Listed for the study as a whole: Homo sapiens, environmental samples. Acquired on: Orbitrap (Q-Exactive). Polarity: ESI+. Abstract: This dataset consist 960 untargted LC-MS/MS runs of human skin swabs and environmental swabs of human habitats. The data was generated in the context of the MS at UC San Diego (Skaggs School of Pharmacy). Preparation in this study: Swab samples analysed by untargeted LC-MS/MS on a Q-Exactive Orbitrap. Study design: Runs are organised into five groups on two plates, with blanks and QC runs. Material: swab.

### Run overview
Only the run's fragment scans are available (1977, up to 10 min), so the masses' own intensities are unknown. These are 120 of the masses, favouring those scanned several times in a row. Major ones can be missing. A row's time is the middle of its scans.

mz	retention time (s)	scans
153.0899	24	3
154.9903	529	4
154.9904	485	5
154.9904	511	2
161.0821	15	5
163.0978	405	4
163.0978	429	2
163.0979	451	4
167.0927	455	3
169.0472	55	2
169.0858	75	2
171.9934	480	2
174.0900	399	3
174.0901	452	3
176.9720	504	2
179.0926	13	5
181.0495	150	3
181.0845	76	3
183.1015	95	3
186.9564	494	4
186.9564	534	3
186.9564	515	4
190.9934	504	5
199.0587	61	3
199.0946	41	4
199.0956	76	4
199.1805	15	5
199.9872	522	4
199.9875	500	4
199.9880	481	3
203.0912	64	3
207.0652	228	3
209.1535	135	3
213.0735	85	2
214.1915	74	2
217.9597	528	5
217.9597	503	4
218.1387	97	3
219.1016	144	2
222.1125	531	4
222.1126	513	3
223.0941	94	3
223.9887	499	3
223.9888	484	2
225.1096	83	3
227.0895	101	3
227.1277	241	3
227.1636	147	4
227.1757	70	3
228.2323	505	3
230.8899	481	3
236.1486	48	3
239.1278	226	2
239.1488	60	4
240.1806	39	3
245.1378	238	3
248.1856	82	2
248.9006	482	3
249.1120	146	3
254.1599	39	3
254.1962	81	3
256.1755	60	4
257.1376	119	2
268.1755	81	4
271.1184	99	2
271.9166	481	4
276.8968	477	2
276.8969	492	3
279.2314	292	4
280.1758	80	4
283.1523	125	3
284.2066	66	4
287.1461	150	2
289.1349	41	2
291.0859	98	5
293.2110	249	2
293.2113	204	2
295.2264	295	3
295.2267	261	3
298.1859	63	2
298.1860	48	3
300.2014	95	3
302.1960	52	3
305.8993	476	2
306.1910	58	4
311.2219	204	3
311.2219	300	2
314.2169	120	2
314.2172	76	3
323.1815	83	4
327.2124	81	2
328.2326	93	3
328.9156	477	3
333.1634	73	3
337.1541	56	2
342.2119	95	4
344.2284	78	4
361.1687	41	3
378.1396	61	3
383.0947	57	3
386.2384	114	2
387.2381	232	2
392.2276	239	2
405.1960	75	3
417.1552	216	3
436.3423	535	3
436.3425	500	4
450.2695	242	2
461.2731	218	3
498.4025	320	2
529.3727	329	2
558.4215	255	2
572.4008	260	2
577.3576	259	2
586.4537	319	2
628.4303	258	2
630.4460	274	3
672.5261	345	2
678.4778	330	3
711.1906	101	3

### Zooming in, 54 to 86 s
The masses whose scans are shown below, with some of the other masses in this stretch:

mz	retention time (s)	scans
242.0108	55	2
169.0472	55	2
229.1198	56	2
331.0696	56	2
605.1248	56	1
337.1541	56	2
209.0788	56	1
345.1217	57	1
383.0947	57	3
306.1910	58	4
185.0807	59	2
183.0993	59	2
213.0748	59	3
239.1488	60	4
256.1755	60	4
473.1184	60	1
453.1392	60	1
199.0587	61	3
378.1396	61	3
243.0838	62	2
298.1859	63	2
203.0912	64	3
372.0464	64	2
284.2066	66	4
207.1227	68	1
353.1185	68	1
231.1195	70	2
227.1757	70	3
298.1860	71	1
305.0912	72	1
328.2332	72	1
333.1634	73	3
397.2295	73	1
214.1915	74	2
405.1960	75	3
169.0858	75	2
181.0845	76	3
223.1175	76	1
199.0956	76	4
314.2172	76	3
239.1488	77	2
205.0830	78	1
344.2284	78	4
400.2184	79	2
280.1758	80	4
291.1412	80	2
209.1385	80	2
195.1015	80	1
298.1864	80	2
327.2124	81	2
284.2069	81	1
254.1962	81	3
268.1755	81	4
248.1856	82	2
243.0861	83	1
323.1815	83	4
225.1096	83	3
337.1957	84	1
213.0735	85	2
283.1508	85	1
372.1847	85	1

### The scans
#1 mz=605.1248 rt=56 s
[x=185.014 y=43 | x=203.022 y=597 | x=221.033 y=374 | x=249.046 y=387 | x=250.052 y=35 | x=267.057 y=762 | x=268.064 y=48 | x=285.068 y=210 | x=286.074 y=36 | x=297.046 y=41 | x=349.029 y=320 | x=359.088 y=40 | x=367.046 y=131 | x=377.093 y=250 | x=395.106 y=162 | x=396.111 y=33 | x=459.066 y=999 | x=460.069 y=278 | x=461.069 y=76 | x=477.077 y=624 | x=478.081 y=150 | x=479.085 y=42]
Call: Formula candidates: C27H29N2O10S2+ 0.12. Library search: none.

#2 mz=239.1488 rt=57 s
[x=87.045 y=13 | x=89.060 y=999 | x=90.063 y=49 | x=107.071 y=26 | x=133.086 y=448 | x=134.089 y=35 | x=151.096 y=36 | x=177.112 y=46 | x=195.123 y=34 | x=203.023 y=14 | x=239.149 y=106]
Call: Ion formula C10H23O6+; adduct and structure open. Estimated probability 1.00. Class: Organooxygen compounds. Possibly formed in the source.
Assigned peaks: m/z 89.060 C4H9O2+ | m/z 239.149 precursor

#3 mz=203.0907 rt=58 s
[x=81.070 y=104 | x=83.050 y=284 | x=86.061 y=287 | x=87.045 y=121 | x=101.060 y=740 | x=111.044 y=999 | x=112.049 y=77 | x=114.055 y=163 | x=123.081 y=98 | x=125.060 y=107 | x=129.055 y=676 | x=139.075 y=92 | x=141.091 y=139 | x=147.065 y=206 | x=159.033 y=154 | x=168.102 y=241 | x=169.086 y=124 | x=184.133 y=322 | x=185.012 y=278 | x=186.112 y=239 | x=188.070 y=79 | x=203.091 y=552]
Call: Ion formula C9H15O5+; adduct and structure open. Estimated probability 0.98.
Assigned peaks: m/z 81.070 C6H9+ | m/z 83.050 C5H7O+ | m/z 87.045 C4H7O2+ | m/z 101.060 C5H9O2+ | m/z 111.044 C6H7O2+ | m/z 123.081 C8H11O+ | m/z 125.060 C7H9O2+ | m/z 129.055 C6H9O3+ | m/z 139.075 C8H11O2+ | m/z 141.091 C8H13O2+ | m/z 147.065 C6H11O4+ | m/z 203.091 precursor

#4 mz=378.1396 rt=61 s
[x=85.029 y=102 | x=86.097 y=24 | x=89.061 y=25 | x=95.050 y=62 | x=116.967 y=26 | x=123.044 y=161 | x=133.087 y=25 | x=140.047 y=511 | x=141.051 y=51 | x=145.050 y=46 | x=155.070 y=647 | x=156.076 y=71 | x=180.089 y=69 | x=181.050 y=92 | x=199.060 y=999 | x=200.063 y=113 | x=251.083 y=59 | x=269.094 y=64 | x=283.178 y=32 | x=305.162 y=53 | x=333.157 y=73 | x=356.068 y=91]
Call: Glucosyringic acid, COc1cc(C(=O)O)cc(OC)c1OC1OC(CO)C(O)C(O)C1O or a close isomer (C15H20O10, [M+NH4]+). Estimated probability 0.92. Class: Tannins.
Assigned peaks: m/z 85.029 C4H5O2+ | m/z 123.044 C7H7O2+ | m/z 140.047 C7H8O3+• | m/z 145.050 C6H9O4+ | m/z 155.070 C8H11O3+ | m/z 181.050 C9H9O4+ | m/z 199.060 C9H11O5+
Possible structures for C15H20O10 [M+NH4]+ (probability): Glucosyringic acid, COc1cc(C(=O)O)cc(OC)c1OC1OC(CO)C(O)C(O)C1O: 0.40 | Benzoic acid + 1O, 2MeO, O-Hex, COc1cc(C(=O)OC2OC(CO)C(O)C(O)C2O)cc(OC)c1O: 0.12 | not listed: 0.48

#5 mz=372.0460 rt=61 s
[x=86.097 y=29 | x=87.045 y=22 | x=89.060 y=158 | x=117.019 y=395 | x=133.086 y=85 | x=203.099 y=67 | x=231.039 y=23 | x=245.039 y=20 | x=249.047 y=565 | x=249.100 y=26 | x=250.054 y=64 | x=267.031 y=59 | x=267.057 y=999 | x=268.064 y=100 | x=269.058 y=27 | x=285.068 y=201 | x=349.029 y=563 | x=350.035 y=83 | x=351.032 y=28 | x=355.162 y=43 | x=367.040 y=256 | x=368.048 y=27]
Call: Low-mass fragments fit 117.019 C4H5O4+, 89.060 C4H9O2+. Often a marker: 89.060 (polyethylene glycol unit); isomers are possible. Formula: undetermined. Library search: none.

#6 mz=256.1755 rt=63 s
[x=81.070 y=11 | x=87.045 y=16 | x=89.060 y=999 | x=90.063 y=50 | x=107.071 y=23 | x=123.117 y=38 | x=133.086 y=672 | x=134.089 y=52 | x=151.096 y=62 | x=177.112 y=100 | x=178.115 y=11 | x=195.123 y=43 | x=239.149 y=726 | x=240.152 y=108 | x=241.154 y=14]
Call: Best structure, with high confidence: pentaethylene glycol, OCCOCCOCCOCCOCCO (C10H22O6, [M+NH4]+). Estimated probability 0.91. Class: Organooxygen compounds.
Assigned peaks: m/z 89.060 C4H9O2+ (piece *CCOCCO) | m/z 151.096 C6H15O4+ (piece *OCCOCCOCCO) | m/z 195.123 C8H19O5+ (piece *OCCOCCOCCOCCO) | m/z 239.149 C10H23O6+
Possible structures for C10H22O6 [M+NH4]+ (probability): pentaethylene glycol, OCCOCCOCCOCCOCCO: 0.91 | not listed: 0.09

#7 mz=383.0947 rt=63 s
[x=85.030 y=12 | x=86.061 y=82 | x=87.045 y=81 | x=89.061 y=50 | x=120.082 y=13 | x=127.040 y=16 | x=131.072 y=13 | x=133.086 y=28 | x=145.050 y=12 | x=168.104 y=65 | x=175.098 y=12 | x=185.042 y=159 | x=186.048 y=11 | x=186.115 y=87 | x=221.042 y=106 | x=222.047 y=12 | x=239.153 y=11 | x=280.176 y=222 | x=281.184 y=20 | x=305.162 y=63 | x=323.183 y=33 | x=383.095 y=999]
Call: Appears at about the same time as scan 4, and together they fit one molecule, C15H20O10, as [M+NH4]+ there and [M+Na]+ here. So this ion is probably C15H20NaO10+.

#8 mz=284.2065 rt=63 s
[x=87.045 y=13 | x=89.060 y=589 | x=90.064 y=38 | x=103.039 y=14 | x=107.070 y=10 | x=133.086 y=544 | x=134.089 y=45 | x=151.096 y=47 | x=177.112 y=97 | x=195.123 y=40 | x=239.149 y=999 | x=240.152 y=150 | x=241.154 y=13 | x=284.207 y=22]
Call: Tentatively 3,6,9,12,15-Pentaoxaheptadecan-1-ol, CCOCCOCCOCCOCCOCCO (C12H26O6, [M+NH4]+). Estimated probability 0.55. Class: Organooxygen compounds.
Assigned peaks: m/z 89.060 C4H9O2+ | m/z 151.096 C6H15O4+ | m/z 239.149 C10H23O6+ | m/z 284.207 precursor
Possible structures for C12H26O6 [M+NH4]+ (probability): 3,6,9,12,15-Pentaoxaheptadecan-1-ol, CCOCCOCCOCCOCCOCCO: 0.55 | not listed: 0.45

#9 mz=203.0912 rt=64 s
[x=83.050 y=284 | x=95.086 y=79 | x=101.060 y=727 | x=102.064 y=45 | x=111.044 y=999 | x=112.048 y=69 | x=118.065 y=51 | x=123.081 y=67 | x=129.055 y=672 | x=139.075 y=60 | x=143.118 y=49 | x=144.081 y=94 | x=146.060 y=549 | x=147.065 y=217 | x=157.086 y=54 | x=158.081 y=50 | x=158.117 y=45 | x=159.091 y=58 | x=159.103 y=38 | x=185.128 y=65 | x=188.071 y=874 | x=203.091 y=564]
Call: Tentative composition C9H15O5+. Estimated probability 0.62.
Assigned peaks: m/z 83.050 C5H7O+ | m/z 95.086 C7H11+ | m/z 101.060 C5H9O2+ | m/z 111.044 C6H7O2+ | m/z 123.081 C8H11O+ | m/z 129.055 C6H9O3+ | m/z 139.075 C8H11O2+ | m/z 157.086 C8H13O3+ | m/z 203.091 precursor

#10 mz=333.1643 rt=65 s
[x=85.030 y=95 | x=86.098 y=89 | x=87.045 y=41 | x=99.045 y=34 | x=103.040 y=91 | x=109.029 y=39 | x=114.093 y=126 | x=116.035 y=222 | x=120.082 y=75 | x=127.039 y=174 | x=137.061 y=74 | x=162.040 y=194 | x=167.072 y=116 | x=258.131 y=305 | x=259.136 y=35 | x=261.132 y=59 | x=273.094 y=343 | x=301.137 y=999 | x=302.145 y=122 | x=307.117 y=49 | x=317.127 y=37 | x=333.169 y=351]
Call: Low-mass fragments fit 127.039 C6H7O3+, 116.035 C4H6NO3+. Formula: undetermined. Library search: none.

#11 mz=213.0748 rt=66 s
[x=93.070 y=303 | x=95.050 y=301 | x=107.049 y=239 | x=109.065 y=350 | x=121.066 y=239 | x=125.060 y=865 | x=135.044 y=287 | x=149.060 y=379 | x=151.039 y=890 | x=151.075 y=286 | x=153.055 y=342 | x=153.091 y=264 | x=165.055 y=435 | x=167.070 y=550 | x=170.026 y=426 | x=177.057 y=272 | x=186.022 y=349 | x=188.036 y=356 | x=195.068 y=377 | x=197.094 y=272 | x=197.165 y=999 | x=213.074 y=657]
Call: Losses from the precursor: CH2O2 to 167.070, C2H4O2 to 153.055, CH2O2 + H2O to 149.060. Low-mass fragments fit 153.055 C8H9O3+, 125.060 C7H9O2+, 109.065 C7H9O+, 107.049 C7H7O+, 95.050 C6H7O+, 93.070 C7H9+. Formula: undetermined. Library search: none.

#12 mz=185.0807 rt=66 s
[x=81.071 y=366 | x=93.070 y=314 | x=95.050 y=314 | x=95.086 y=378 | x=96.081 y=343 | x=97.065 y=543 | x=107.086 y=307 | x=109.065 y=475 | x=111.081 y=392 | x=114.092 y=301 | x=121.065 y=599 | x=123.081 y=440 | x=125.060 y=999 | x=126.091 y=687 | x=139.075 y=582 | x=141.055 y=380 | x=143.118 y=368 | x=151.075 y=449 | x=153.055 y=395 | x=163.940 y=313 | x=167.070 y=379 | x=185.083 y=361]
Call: Likely formula C9H12O4 ([M+H]+, ion C9H13O4+). Estimated probability 0.85.
Assigned peaks: m/z 81.071 C6H9+ | m/z 93.070 C7H9+ | m/z 95.050 C6H7O+ | m/z 95.086 C7H11+ | m/z 97.065 C6H9O+ | m/z 107.086 C8H11+ | m/z 109.065 C7H9O+ | m/z 111.081 C7H11O+ | m/z 121.065 C8H9O+ | m/z 123.081 C8H11O+ | m/z 125.060 C7H9O2+ | m/z 139.075 C8H11O2+ | m/z 141.055 C7H9O3+ | m/z 153.055 C8H9O3+ | m/z 167.070 C9H11O3+ | m/z 185.083 precursor
Possible structures for C9H12O4 [M+H]+ (probability): Vanylglycol, COc1cc(C(O)CO)ccc1O: 0.16 | [5-(methoxymethyl)furan-2-yl]methyl acetate, COCc1ccc(COC(C)=O)o1: 0.05 | 3-[5-(methoxymethyl)furan-2-yl]propanoic acid, COCc1ccc(CCC(=O)O)o1: 0.03 | not listed: 0.76

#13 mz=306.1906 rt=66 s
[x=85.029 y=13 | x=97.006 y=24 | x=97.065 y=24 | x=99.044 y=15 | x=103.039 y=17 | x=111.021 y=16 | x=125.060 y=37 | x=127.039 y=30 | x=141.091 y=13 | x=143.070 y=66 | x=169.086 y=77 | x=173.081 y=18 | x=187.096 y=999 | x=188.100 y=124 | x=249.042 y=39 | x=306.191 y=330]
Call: Formula candidates: C14H28NO6+ 0.58. If C14H28NO6+: peaks explained: 187.096 C9H15O4+, 143.070 C7H11O3+. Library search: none.

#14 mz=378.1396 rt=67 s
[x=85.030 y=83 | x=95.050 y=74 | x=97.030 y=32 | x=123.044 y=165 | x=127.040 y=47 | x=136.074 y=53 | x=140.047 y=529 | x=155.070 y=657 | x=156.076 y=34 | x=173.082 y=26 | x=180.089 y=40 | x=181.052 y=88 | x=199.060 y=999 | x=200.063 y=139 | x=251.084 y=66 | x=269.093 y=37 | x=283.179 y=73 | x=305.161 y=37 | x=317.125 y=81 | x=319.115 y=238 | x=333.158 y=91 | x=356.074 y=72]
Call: Likely Glucosyringic acid, COc1cc(C(=O)O)cc(OC)c1OC1OC(CO)C(O)C(O)C1O or a close isomer (C15H20O10, [M+NH4]+). Estimated probability 0.87. Class: Tannins. A better scan would help confirm this.
Assigned peaks: m/z 123.044 C7H7O2+ | m/z 127.040 C6H7O3+ | m/z 140.047 C7H8O3+• | m/z 155.070 C8H11O3+ | m/z 199.060 C9H11O5+ | m/z 317.125 C14H21O8+
Possible structures for C15H20O10 [M+NH4]+ (probability): Glucosyringic acid, COc1cc(C(=O)O)cc(OC)c1OC1OC(CO)C(O)C(O)C1O: 0.32 | Benzoic acid + 1O, 2MeO, O-Hex, COc1cc(C(=O)OC2OC(CO)C(O)C(O)C2O)cc(OC)c1O: 0.16 | not listed: 0.52

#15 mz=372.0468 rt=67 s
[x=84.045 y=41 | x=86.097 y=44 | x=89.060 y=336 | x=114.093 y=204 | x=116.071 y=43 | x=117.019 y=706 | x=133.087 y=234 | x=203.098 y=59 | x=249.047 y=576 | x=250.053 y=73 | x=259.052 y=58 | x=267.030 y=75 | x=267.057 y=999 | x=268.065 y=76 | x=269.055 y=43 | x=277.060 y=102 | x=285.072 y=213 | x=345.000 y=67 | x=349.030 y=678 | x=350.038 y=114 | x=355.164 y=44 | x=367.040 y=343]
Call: Low-mass fragments fit 117.019 C4H5O4+, 89.060 C4H9O2+. Often a marker: 89.060 (polyethylene glycol unit); isomers are possible. Formula: undetermined. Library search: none.

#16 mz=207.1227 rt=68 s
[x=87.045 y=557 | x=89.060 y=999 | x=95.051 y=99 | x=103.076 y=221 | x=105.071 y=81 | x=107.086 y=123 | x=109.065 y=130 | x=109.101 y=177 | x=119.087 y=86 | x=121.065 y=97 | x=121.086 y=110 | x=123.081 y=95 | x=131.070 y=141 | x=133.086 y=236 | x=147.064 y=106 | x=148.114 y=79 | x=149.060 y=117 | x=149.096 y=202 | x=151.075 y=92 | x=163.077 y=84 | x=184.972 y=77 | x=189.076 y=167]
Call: Likely formula C9H18O5 ([M+H]+, ion C9H19O5+). Estimated probability 0.70.
Assigned peaks: m/z 87.045 C4H7O2+ | m/z 89.060 C4H9O2+ | m/z 103.076 C5H11O2+ | m/z 107.086 C8H11+ | m/z 109.065 C7H9O+ | m/z 109.101 C8H13+ | m/z 121.065 C8H9O+ | m/z 121.086 C5H13O3+ | m/z 123.081 C8H11O+ | m/z 131.070 C6H11O3+

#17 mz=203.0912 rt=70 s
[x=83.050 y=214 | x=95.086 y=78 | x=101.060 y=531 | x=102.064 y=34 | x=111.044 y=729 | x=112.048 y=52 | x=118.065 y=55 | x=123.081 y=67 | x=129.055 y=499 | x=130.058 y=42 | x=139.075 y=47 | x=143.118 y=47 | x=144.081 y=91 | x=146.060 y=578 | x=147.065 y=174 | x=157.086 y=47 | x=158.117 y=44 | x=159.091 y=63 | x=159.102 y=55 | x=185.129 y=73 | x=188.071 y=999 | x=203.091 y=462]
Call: Tentative composition C9H15O5+. Estimated probability 0.62.
Assigned peaks: m/z 83.050 C5H7O+ | m/z 95.086 C7H11+ | m/z 101.060 C5H9O2+ | m/z 111.044 C6H7O2+ | m/z 123.081 C8H11O+ | m/z 129.055 C6H9O3+ | m/z 139.075 C8H11O2+ | m/z 157.086 C8H13O3+ | m/z 159.102 C8H15O3+ | m/z 203.091 precursor

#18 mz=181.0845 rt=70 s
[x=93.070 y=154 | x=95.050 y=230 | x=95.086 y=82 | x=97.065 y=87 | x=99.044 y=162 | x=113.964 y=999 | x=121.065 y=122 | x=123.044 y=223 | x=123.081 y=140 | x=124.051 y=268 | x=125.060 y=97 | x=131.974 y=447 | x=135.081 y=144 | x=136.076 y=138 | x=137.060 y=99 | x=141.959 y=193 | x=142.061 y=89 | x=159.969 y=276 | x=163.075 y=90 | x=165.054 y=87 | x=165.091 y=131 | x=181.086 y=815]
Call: Losses from the precursor: CH2O2 to 135.081. Low-mass fragments fit 142.061 C5H8N3O2+, 135.081 C9H11O+, 125.060 C7H9O2+, 124.051 C5H6N3O+, 123.081 C8H11O+, 123.044 C7H7O2+, 121.065 C8H9O+, 99.044 C5H7O2+, 97.065 C6H9O+, 95.086 C7H11+, 95.050 C6H7O+, 93.070 C7H9+. Formula: undetermined. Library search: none.

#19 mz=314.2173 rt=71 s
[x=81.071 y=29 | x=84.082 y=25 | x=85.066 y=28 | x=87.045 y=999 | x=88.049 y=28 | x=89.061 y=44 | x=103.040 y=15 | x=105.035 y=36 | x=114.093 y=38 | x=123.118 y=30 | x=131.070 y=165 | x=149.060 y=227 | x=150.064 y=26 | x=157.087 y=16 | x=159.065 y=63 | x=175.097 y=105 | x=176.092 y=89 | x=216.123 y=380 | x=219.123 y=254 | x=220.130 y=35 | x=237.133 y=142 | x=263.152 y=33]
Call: Tentative composition C13H32NO7+. This ion alone may not settle the call. Estimated probability 0.70.
Assigned peaks: m/z 87.045 C4H7O2+ | m/z 131.070 C6H11O3+ | m/z 149.060 C9H9O2+ | m/z 159.065 C7H11O4+ | m/z 216.123 C10H18NO4+ | m/z 219.123 C10H19O5+ | m/z 237.133 C10H21O6+

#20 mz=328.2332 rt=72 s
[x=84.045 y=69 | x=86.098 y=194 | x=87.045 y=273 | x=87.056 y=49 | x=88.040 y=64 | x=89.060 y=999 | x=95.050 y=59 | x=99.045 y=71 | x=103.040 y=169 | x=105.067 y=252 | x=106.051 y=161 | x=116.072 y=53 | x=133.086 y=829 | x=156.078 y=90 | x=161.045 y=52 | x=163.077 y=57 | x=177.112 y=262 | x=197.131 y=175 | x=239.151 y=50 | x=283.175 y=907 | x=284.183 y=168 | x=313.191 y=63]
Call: Likely formula C14H30O7 ([M+NH4]+, ion C14H34NO7+). Estimated probability 0.83. Class: Organooxygen compounds. A better scan would help confirm this.
Assigned peaks: m/z 87.045 C4H7O2+ | m/z 89.060 C4H9O2+ | m/z 95.050 C6H7O+ | m/z 99.045 C5H7O2+ | m/z 161.045 C6H9O5+ | m/z 283.175 C12H27O7+
Possible structures for C14H30O7 [M+NH4]+ (probability): CCOCCOCCOCCOCCOCCOCCO: 0.31 | CCC(O)COCCOCCOCCOCCOCCO: 0.03 | not listed: 0.66

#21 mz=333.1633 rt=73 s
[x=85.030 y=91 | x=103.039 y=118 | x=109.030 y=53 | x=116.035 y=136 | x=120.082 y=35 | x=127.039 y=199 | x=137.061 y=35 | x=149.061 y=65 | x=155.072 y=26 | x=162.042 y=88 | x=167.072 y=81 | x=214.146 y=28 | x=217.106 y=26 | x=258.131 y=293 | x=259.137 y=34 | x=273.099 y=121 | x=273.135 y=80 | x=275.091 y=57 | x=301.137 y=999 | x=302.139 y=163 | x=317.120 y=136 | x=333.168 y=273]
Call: Losses from the precursor: CH4O to 301.137, C2H5NO2 to 258.131. Low-mass fragments fit 127.039 C6H7O3+, 116.035 C4H6NO3+, 103.039 C4H7O3+. Formula: undetermined. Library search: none.

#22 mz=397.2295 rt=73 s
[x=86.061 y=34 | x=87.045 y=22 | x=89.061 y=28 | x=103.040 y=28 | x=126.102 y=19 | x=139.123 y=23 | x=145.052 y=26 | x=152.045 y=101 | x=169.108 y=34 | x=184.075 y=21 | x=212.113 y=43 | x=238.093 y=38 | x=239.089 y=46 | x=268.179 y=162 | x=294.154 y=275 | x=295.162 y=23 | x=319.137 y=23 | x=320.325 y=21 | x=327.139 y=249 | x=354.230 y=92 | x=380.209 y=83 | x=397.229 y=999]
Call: Low-mass fragments fit 87.045 C4H7O2+. Formula: undetermined. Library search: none.

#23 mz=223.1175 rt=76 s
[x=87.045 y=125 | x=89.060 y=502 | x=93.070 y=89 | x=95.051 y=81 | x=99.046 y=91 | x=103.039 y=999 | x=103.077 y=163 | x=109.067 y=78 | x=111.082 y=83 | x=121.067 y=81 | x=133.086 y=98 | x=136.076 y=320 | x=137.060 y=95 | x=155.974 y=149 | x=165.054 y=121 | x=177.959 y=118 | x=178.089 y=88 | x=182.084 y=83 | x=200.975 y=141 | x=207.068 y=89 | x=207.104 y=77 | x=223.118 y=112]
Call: Ion formula C9H19O6+; adduct and structure open. A better scan would help confirm this. Estimated probability 0.96.
Assigned peaks: m/z 87.045 C4H7O2+ | m/z 89.060 C4H9O2+ | m/z 93.070 C7H9+ | m/z 103.039 C4H7O3+ | m/z 137.060 C8H9O2+ | m/z 223.118 precursor

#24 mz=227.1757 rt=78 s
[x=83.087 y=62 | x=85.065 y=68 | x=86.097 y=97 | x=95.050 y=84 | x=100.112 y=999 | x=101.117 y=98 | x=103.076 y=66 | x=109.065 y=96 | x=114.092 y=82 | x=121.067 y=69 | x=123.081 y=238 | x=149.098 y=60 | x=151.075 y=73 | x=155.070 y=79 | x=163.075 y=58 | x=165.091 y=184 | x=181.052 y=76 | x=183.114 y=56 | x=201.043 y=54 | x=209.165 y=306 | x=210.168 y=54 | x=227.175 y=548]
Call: Likely formula C12H22N2O2 ([M+H]+, ion C12H23N2O2+). Estimated probability 0.77.
Assigned peaks: m/z 85.065 C5H9O+ | m/z 86.097 C5H12N+ | m/z 95.050 C6H7O+ | m/z 100.112 C6H14N+ | m/z 103.076 C5H11O2+ | m/z 109.065 C7H9O+ | m/z 114.092 C6H12NO+ | m/z 123.081 C8H11O+ | m/z 209.165 C12H21N2O+ | m/z 227.175 precursor
Possible structures for C12H22N2O2 [M+H]+ (probability): 1,8-diazacyclotetradecane-2,7-dione, O=C1CCCCC(=O)NCCCCCCN1: 0.36 | not listed: 0.64

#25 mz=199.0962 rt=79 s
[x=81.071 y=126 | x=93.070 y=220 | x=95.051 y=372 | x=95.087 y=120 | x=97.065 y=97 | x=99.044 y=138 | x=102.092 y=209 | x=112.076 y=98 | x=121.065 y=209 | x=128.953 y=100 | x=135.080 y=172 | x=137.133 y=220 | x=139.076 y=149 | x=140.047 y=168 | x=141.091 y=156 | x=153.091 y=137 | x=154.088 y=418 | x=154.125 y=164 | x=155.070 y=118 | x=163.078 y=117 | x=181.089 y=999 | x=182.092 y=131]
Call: Ion formula C10H15O4+; adduct and structure open. A better scan would help confirm this.

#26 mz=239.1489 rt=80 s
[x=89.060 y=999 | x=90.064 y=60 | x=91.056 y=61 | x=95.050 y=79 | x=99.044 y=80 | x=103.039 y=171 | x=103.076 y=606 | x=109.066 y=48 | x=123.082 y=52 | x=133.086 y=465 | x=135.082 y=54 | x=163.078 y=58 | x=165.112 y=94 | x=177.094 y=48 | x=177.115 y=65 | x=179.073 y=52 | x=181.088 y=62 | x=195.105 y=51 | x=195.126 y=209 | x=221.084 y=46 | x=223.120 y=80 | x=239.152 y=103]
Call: Likely formula C10H22O6 ([M+H]+, ion C10H23O6+). Estimated probability 0.86.
Assigned peaks: m/z 89.060 C4H9O2+ | m/z 95.050 C6H7O+ | m/z 99.044 C5H7O2+ | m/z 103.039 C4H7O3+ | m/z 103.076 C5H11O2+ | m/z 165.112 C7H17O4+ | m/z 239.152 precursor
Possible structures for C10H22O6 [M+H]+ (probability): pentaethylene glycol, OCCOCCOCCOCCOCCO: 0.43 | not listed: 0.57

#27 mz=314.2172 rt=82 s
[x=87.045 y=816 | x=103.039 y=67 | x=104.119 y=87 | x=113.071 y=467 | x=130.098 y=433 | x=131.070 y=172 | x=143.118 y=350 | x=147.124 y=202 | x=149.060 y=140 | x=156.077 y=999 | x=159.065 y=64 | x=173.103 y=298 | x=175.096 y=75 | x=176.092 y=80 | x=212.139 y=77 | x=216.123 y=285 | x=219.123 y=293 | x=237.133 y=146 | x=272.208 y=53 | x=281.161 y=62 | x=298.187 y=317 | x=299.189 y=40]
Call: Tentative composition C13H32NO7+. This spectrum alone may not be enough to confirm it.

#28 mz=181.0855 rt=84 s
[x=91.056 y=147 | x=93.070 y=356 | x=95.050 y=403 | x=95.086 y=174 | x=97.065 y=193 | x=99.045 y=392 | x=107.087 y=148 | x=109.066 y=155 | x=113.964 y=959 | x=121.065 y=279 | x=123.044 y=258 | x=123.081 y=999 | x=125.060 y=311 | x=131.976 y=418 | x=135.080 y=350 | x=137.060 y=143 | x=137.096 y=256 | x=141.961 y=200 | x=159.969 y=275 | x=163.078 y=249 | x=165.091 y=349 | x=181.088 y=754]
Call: Losses from the precursor: CO2 to 137.096, CH2O2 to 135.080, C2H4O2 to 121.065, C3H2O3 to 95.086. Low-mass fragments fit 137.096 C9H13O+, 125.060 C7H9O2+, 123.081 C8H11O+, 123.044 C7H7O2+, 121.065 C8H9O+, 99.045 C5H7O2+, 97.065 C6H9O+, 95.086 C7H11+, 95.050 C6H7O+, 93.070 C7H9+. Formula: undetermined. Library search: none.

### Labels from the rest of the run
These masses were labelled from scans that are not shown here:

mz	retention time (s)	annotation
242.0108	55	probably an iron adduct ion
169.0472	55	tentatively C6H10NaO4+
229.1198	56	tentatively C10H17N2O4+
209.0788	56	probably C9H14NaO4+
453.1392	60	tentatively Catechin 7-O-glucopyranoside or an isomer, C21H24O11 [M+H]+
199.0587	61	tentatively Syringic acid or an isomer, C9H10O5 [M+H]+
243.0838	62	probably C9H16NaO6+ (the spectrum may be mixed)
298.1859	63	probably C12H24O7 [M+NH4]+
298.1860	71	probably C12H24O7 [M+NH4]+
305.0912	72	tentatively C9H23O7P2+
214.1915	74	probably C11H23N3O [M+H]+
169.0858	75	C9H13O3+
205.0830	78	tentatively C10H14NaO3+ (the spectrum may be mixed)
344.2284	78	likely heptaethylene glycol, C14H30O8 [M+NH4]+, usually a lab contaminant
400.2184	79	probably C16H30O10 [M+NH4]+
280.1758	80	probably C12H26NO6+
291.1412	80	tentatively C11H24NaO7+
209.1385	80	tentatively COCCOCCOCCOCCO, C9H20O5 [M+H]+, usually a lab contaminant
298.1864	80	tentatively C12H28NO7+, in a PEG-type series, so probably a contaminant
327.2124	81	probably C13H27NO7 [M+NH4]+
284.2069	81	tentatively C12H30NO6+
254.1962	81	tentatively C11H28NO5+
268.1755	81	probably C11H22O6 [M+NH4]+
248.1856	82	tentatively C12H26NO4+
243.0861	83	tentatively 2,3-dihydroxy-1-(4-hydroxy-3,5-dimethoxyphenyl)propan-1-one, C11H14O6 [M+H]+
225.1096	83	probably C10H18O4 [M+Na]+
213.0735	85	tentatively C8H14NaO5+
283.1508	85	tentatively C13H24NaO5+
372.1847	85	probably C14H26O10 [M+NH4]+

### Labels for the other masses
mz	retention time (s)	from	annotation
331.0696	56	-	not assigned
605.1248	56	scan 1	not assigned
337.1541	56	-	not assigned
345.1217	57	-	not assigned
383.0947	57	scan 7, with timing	probably [M+Na]+ of the molecule that gives 378.1396 (Glucosyringic acid or an isomer)
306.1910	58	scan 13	not assigned
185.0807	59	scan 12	probably C9H12O4 [M+H]+
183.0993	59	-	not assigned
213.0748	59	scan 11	not assigned
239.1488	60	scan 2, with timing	probably [M+H]+ of the molecule that gives 256.1755 (pentaethylene glycol), usually a lab contaminant
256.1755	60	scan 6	pentaethylene glycol, C10H22O6 [M+NH4]+, usually a lab contaminant
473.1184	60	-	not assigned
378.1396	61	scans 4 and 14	Glucosyringic acid or an isomer, C15H20O10 [M+NH4]+
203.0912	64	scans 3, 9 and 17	C9H15O5+
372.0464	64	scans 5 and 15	not assigned
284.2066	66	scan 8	tentatively 3,6,9,12,15-Pentaoxaheptadecan-1-ol, C12H26O6 [M+NH4]+, usually a lab contaminant
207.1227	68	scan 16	probably C9H18O5 [M+H]+
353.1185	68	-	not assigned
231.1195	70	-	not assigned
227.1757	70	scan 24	probably C12H22N2O2 [M+H]+
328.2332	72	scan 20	probably C14H30O7 [M+NH4]+
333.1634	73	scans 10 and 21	not assigned
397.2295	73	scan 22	not assigned
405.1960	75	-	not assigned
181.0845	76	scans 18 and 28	not assigned
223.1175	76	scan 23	probably C9H19O6+
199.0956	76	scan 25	probably C10H15O4+
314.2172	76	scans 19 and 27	tentatively C13H32NO7+
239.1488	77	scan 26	probably C10H22O6 [M+H]+
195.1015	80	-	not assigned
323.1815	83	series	likely a PEG-type polymer or detergent, in a series 44.026 Da apart in neutral mass
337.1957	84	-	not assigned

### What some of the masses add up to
- At 60 s, 2 masses probably come from one molecule, pentaethylene glycol (C10H22O6), usually a lab contaminant: 256.1755 [M+NH4]+ and 239.1488 [M+H]+.
- At 61 s, 2 masses probably come from one molecule, Glucosyringic acid or an isomer (C15H20O10): 378.1396 [M+NH4]+ and 383.0947 [M+Na]+.